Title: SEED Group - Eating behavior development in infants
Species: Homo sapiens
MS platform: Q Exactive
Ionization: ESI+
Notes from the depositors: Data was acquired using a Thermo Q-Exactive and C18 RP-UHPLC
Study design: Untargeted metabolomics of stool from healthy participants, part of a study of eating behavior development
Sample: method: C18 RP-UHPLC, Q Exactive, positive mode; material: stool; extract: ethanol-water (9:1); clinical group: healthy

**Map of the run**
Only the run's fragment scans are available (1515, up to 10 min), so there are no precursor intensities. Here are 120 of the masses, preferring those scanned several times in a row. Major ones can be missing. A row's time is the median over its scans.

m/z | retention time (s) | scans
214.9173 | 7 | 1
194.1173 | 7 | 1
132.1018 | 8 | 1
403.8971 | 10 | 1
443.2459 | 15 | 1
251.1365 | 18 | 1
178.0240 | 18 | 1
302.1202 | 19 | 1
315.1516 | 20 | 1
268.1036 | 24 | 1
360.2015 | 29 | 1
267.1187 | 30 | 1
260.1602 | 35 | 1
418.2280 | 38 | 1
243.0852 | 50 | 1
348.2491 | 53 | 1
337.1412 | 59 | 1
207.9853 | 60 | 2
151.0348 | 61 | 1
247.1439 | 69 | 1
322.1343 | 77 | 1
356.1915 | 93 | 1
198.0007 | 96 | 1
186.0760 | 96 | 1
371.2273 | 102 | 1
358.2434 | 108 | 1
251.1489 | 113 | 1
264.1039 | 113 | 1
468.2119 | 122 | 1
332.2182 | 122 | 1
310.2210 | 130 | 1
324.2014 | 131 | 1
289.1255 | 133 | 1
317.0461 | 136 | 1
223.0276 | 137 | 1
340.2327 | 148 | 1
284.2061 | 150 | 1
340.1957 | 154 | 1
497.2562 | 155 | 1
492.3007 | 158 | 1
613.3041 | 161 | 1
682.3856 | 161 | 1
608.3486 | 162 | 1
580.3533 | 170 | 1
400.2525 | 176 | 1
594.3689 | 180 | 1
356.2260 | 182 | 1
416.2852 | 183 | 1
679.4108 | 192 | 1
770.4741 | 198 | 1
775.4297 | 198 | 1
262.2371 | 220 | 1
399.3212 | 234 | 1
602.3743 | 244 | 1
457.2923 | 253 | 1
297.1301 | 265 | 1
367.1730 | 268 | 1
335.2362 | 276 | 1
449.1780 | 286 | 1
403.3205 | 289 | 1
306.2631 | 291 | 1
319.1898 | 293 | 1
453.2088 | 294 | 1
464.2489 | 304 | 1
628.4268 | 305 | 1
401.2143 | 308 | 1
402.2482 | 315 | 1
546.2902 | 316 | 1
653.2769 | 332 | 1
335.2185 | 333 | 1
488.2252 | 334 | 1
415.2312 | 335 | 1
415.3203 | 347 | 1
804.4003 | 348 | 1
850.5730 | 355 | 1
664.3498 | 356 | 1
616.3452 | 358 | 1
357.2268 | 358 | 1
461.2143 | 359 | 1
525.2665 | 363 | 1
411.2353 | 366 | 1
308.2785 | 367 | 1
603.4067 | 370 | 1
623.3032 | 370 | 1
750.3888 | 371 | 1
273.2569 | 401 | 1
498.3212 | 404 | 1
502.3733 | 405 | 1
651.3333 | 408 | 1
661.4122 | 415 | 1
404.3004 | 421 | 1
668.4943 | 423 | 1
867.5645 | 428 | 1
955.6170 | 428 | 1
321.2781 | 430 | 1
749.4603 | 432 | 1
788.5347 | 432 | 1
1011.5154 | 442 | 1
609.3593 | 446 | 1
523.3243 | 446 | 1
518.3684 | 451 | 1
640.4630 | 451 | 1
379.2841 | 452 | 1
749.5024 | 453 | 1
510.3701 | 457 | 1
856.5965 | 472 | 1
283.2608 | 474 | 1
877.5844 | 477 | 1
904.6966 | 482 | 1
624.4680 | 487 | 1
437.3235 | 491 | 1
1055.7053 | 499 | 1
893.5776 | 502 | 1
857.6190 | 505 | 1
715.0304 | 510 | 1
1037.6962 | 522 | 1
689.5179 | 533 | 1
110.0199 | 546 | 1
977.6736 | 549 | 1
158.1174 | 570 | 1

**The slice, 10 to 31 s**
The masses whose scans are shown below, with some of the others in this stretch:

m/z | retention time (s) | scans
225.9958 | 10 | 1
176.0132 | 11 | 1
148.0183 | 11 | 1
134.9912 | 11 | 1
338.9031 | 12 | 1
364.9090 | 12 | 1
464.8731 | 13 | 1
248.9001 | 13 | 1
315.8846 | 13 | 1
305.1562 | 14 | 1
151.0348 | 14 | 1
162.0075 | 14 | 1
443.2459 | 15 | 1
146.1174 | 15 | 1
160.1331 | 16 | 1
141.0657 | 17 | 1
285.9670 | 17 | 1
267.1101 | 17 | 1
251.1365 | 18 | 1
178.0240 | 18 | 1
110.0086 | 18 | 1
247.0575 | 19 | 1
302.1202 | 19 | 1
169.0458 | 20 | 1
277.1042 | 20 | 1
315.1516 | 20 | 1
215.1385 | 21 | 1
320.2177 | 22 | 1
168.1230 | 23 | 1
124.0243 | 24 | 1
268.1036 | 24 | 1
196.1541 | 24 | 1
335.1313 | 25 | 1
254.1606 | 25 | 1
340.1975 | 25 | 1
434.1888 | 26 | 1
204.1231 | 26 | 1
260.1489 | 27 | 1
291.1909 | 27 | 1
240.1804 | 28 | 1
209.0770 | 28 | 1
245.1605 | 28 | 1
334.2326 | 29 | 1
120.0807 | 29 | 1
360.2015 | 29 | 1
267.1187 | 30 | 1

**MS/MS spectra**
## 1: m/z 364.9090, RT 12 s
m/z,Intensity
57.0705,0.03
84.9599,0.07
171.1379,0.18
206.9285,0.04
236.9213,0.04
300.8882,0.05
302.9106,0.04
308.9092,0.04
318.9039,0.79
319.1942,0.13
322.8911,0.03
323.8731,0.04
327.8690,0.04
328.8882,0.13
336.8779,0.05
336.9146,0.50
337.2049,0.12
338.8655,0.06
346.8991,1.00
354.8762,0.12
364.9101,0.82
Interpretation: Reads as inorganic or metal-containing ion.

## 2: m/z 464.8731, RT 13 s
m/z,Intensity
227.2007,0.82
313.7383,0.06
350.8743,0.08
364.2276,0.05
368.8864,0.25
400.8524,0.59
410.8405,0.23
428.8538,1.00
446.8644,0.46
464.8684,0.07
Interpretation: Reads as inorganic or metal-containing ion.

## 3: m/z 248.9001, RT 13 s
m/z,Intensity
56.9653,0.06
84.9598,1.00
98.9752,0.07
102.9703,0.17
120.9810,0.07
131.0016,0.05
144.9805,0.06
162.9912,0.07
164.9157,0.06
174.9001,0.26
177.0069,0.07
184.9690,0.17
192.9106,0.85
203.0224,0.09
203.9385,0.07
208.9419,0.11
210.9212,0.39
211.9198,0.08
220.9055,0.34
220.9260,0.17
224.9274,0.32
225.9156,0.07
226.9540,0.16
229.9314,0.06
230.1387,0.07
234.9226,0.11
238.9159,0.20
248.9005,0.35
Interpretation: Reads as inorganic or metal-containing ion.

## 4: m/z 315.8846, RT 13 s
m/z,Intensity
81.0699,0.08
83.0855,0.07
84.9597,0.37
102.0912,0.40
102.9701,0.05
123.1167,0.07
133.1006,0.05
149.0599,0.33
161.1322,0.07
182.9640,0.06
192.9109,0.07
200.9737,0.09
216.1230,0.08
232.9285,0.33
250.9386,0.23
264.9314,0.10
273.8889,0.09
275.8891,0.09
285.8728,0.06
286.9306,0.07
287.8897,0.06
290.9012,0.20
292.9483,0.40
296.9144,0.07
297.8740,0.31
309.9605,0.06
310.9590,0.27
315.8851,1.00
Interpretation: Reads as inorganic or metal-containing ion.

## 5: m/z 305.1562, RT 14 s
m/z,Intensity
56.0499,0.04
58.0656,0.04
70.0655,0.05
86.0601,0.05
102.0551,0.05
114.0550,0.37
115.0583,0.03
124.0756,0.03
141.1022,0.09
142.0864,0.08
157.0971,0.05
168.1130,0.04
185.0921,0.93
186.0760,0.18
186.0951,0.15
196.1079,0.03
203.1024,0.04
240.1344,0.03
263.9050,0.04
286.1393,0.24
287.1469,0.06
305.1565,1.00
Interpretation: The ion is C12H26NaO7+. This ion alone may not settle the call.

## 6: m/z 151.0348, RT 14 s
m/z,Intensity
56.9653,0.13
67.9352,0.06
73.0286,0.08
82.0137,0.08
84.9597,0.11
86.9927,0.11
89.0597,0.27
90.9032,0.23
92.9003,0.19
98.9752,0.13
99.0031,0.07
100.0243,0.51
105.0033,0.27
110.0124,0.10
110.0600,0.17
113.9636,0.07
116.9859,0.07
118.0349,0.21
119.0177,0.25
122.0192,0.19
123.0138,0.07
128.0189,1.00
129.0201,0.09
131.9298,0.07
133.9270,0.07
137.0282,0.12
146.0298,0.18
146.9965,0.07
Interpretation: Fragments with one fitting formula: 73.0286 C3H5O2+.

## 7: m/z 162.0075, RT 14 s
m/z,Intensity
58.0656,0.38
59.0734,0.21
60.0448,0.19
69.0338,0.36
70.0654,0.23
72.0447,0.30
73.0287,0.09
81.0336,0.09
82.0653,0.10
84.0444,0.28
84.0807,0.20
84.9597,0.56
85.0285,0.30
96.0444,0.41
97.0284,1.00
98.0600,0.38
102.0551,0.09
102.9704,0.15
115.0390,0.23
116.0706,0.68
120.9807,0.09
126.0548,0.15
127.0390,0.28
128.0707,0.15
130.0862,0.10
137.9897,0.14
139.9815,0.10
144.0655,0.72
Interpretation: Reads as inorganic or metal-containing ion. This scan alone may not settle the call.

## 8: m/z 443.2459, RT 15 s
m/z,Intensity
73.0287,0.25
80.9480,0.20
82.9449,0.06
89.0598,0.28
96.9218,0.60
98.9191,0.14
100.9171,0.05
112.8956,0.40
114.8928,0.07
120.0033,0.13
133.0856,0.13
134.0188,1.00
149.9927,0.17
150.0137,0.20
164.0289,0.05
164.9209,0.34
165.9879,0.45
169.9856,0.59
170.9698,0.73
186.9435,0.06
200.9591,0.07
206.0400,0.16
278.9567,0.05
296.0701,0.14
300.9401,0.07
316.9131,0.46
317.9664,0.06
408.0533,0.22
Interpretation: Tentative composition C19H39O11+. This scan alone may not settle the call. Much of the strong signal is not assigned to this ion.

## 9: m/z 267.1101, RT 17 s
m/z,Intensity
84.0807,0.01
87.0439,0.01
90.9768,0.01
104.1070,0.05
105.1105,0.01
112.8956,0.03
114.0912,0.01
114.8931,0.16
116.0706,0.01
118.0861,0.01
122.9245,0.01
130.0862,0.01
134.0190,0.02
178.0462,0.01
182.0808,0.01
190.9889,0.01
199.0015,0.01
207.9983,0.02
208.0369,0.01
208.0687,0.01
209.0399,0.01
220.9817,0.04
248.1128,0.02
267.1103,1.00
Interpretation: Fragments with one fitting formula: 118.0861 C5H12NO2+, 114.0912 C6H12NO+, 104.1070 C5H14NO+, 87.0439 C4H7O2+. Commonly read as 104.1070 (choline), though other structures fit.

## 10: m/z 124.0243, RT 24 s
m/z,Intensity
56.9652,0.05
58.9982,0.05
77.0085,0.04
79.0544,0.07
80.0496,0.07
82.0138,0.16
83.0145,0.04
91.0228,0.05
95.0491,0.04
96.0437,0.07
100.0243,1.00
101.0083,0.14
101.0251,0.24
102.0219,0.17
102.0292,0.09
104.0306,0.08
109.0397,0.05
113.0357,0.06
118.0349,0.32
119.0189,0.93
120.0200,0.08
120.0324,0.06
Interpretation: Likely magnesium adduct ion: MgC4H6NO2+. This scan alone may not settle the call.

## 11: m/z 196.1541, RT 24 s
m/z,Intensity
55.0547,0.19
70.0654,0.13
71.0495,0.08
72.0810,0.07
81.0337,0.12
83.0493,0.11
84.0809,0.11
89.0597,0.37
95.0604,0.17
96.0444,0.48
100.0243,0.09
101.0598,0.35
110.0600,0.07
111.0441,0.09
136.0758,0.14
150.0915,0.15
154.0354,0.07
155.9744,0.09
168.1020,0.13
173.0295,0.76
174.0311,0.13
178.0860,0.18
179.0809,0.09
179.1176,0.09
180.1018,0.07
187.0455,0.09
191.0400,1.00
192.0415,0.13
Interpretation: Tentative composition C8H22NO4+. This scan alone may not settle the call.

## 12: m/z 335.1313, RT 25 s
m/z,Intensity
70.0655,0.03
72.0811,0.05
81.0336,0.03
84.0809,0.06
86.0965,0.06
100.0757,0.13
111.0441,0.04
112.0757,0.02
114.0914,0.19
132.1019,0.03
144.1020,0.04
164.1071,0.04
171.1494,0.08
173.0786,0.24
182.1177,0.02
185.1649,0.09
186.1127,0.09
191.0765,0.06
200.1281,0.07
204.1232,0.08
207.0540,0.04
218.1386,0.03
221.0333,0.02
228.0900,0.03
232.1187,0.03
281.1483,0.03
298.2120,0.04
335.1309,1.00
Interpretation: Losses from the precursor: C6H10O5 to 173.0786. Fragments with one fitting formula: 171.1494 C9H19N2O+, 144.1020 C7H14NO2+, 132.1019 C6H14NO2+, 114.0914 C6H12NO+, 112.0757 C6H10NO+, 111.0441 C6H7O2+, 100.0757 C5H10NO+, 86.0965 C5H12N+, 84.0809 C5H10N+, 81.0336 C5H5O+, 72.0811 C4H10N+, 70.0655 C4H8N+. Commonly read as 86.0965 (leucine or isoleucine immonium), 84.0809 (lysine or pipecolate immonium), though other structures fit.

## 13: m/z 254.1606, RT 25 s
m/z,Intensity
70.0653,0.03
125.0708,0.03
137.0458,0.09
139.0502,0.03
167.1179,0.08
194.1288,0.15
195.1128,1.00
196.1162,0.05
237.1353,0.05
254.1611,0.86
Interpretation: [M+H]+ of C11H19N5O2; a weak lead is Verpacamide A, NC(N)=NCCCC1NC(=O)C2CCCN2C1=O or something close to it. Likely class: Carboxylic acids and derivatives.
Assigned peaks:
137.0458 = C5H5N4O+
167.1179 = C9H15N2O+ (loss of C2H5N3O)
194.1288 = C10H16N3O+ (loss of CH4N2O)
195.1128 = C10H15N2O2+ (loss of CH5N3)
237.1353 = C11H17N4O2+ (loss of NH3)
254.1611 = precursor

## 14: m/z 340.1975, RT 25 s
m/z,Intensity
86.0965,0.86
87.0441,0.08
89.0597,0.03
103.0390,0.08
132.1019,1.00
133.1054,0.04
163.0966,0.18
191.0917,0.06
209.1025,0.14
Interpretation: Tentative composition C14H30NO8+.
Assigned peaks:
86.0965 = C5H12N+
87.0441 = C4H7O2+
103.0390 = C4H7O3+
132.1019 = C6H14NO2+
163.0966 = C7H15O4+
191.0917 = C8H15O5+
209.1025 = C8H17O6+

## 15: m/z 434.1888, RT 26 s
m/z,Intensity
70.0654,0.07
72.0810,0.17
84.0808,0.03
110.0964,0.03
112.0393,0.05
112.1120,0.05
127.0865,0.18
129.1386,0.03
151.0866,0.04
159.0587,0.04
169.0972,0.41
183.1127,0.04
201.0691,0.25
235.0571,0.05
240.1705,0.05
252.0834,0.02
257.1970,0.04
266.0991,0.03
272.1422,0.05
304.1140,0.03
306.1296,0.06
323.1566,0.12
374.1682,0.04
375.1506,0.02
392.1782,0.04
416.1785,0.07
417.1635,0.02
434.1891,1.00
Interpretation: C17H32N5O4S2+; most likely C17H31N5O4S2 as [M+H]+. No structure assigned.
Assigned peaks:
70.0654 = C4H8N+
72.0810 = C4H10N+
84.0808 = C5H10N+
110.0964 = C7H12N+
112.0393 = C5H6NO2+
112.1120 = C7H14N+
127.0865 = C6H11N2O+
129.1386 = C7H17N2+
151.0866 = C8H11N2O+
159.0587 = C6H11N2OS+
169.0972 = C8H13N2O2+
183.1127 = C9H15N2O2+
240.1705 = C12H22N3O2+
257.1970 = C12H25N4O2+
266.0991 = C9H20N3O2S2+
272.1422 = C12H22N3O2S+
304.1140 = C12H22N3O2S2+
306.1296 = C12H24N3O2S2+
323.1566 = C12H27N4O2S2+
374.1682 = C15H28N5O2S2+ (loss of C2H4O2)
375.1506 = C15H27N4O3S2+ (loss of C2H5NO)
392.1782 = C15H30N5O3S2+ (loss of C2H2O)
416.1785 = C17H30N5O3S2+ (loss of H2O)
417.1635 = C17H29N4O4S2+ (loss of NH3)
434.1891 = precursor

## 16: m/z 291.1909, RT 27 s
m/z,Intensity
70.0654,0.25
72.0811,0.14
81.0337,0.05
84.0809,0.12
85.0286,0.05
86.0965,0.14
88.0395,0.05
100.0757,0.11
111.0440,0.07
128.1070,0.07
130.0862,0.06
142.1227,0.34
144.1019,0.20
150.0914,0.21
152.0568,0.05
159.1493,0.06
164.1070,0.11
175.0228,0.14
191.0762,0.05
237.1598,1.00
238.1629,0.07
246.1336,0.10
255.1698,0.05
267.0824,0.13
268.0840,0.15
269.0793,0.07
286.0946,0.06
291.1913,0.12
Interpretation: C13H27N2O5+; most likely C13H26N2O5 as [M+H]+. No structure assigned. This scan alone may not settle the call.
Assigned peaks:
70.0654 = C4H8N+
72.0811 = C4H10N+
81.0337 = C5H5O+
84.0809 = C5H10N+
85.0286 = C4H5O2+
86.0965 = C5H12N+
88.0395 = C3H6NO2+
100.0757 = C5H10NO+
111.0440 = C6H7O2+
128.1070 = C7H14NO+
130.0862 = C6H12NO2+
142.1227 = C8H16NO+
144.1019 = C7H14NO2+
150.0914 = C9H12NO+
159.1493 = C8H19N2O+
164.1070 = C10H14NO+
237.1598 = C13H21N2O2+ (loss of 3 H2O)
246.1336 = C11H20NO5+ (loss of C2H7N)
255.1698 = C13H23N2O3+ (loss of 2 H2O)
291.1913 = precursor

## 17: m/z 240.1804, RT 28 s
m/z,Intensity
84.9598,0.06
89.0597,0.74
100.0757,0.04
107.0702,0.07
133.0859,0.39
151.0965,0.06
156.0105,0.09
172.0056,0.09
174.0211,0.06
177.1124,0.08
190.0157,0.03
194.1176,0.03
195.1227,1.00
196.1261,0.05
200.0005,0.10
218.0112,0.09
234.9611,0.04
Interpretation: Likely 3,6,9,12-Tetraoxatetradecan-1-ol, CCOCCOCCOCCOCCO (C10H22O5, [M+NH4]+). Likely class: Organooxygen compounds.
Assigned peaks:
89.0597 = C4H9O2+
107.0702 = C4H11O3+ (*OCCOCCO)
151.0965 = C6H15O4+ (*OCCOCCOCCO)
177.1124 = C8H17O4+
195.1227 = C8H19O5+ (loss of C2H7N)
Chance of each structure for C10H22O5 [M+NH4]+:
3,6,9,12-Tetraoxatetradecan-1-ol, CCOCCOCCOCCOCCO 71%
something else 29%

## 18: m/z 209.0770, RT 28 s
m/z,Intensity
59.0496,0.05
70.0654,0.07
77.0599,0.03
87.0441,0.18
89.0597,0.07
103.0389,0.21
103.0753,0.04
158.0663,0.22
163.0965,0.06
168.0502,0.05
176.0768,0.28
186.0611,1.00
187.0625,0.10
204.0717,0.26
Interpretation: Fragments with one fitting formula: 103.0389 C4H7O3+, 89.0597 C4H9O2+, 87.0441 C4H7O2+, 59.0496 C3H7O+.

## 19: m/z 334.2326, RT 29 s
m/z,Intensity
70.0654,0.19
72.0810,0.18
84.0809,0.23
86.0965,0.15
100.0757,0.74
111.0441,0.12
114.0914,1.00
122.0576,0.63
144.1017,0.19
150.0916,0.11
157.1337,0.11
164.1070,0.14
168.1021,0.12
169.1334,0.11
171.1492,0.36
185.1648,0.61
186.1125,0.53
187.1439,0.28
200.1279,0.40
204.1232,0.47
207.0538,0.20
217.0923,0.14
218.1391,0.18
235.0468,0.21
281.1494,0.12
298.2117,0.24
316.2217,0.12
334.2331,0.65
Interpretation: Losses from the precursor: H2O to 316.2217, 2 H2O to 298.2117. Candidate ion formulas, none certain: C15H32N3O5+ 0.77. If right, neutral C15H31N3O5, [M+H]+. Assuming C15H32N3O5+: assigned ions: 316.2217 C15H30N3O4+, 298.2117 C15H28N3O3+, 218.1391 C10H20NO4+, 204.1232 C9H18NO4+, 200.1279 C10H18NO3+, 187.1439 C9H19N2O2+, 186.1125 C9H16NO3+, 185.1648 C10H21N2O+, 171.1492 C9H19N2O+, 169.1334 C9H17N2O+, 168.1021 C9H14NO2+, 164.1070 C10H14NO+, 157.1337 C8H17N2O+, 150.0916 C9H12NO+, 144.1017 C7H14NO2+, 114.0914 C6H12NO+, 111.0441 C6H7O2+, 100.0757 C5H10NO+, 86.0965 C5H12N+, 84.0809 C5H10N+, 72.0810 C4H10N+, 70.0654 C4H8N+.

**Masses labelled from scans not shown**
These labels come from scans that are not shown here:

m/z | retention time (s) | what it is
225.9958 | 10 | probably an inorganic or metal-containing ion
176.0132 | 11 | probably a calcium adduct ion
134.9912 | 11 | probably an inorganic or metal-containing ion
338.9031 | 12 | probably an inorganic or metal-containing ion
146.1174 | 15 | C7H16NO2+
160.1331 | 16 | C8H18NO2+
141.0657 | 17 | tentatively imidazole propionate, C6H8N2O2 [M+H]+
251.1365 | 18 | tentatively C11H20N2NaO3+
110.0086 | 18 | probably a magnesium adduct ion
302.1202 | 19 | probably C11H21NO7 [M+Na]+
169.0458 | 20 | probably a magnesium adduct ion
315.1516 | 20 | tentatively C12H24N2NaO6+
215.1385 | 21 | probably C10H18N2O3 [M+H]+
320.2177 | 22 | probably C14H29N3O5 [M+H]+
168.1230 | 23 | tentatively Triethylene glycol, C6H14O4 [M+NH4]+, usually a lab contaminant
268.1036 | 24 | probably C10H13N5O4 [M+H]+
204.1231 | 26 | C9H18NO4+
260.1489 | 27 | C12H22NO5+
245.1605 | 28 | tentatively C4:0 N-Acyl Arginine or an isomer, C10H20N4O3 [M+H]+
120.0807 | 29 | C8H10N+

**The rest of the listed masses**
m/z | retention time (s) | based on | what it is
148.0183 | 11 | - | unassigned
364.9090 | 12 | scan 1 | probably an inorganic or metal-containing ion
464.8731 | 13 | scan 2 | probably an inorganic or metal-containing ion
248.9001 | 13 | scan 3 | probably an inorganic or metal-containing ion
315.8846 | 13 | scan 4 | probably an inorganic or metal-containing ion
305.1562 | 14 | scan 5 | probably C12H26NaO7+
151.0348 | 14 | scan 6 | unassigned
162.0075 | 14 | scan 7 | probably an inorganic or metal-containing ion
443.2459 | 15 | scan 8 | tentatively C19H39O11+ (the spectrum may be mixed)
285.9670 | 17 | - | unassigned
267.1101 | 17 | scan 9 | unassigned
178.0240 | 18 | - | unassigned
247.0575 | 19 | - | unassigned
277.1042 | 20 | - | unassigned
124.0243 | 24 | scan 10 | probably a magnesium adduct ion
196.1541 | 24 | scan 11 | tentatively C8H22NO4+
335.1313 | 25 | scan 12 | unassigned
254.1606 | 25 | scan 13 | tentatively Verpacamide A or an isomer, C11H19N5O2 [M+H]+
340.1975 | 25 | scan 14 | tentatively C14H30NO8+
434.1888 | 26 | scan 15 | probably C17H31N5O4S2 [M+H]+
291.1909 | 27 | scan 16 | probably C13H26N2O5 [M+H]+
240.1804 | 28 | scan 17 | likely 3,6,9,12-Tetraoxatetradecan-1-ol, C10H22O5 [M+NH4]+, usually a lab contaminant
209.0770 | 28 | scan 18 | unassigned
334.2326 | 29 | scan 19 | unassigned
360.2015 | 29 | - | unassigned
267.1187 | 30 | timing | probably [M+2Na-H]+ of the molecule that gives 240.1804 (likely 3,6,9,12-Tetraoxatetradecan-1-ol), usually a lab contaminant

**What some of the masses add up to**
- At 28 s, 2 masses probably come from one molecule, likely 3,6,9,12-Tetraoxatetradecan-1-ol (C10H22O5), usually a lab contaminant: 240.1804 [M+NH4]+ and 267.1187 [M+2Na-H]+.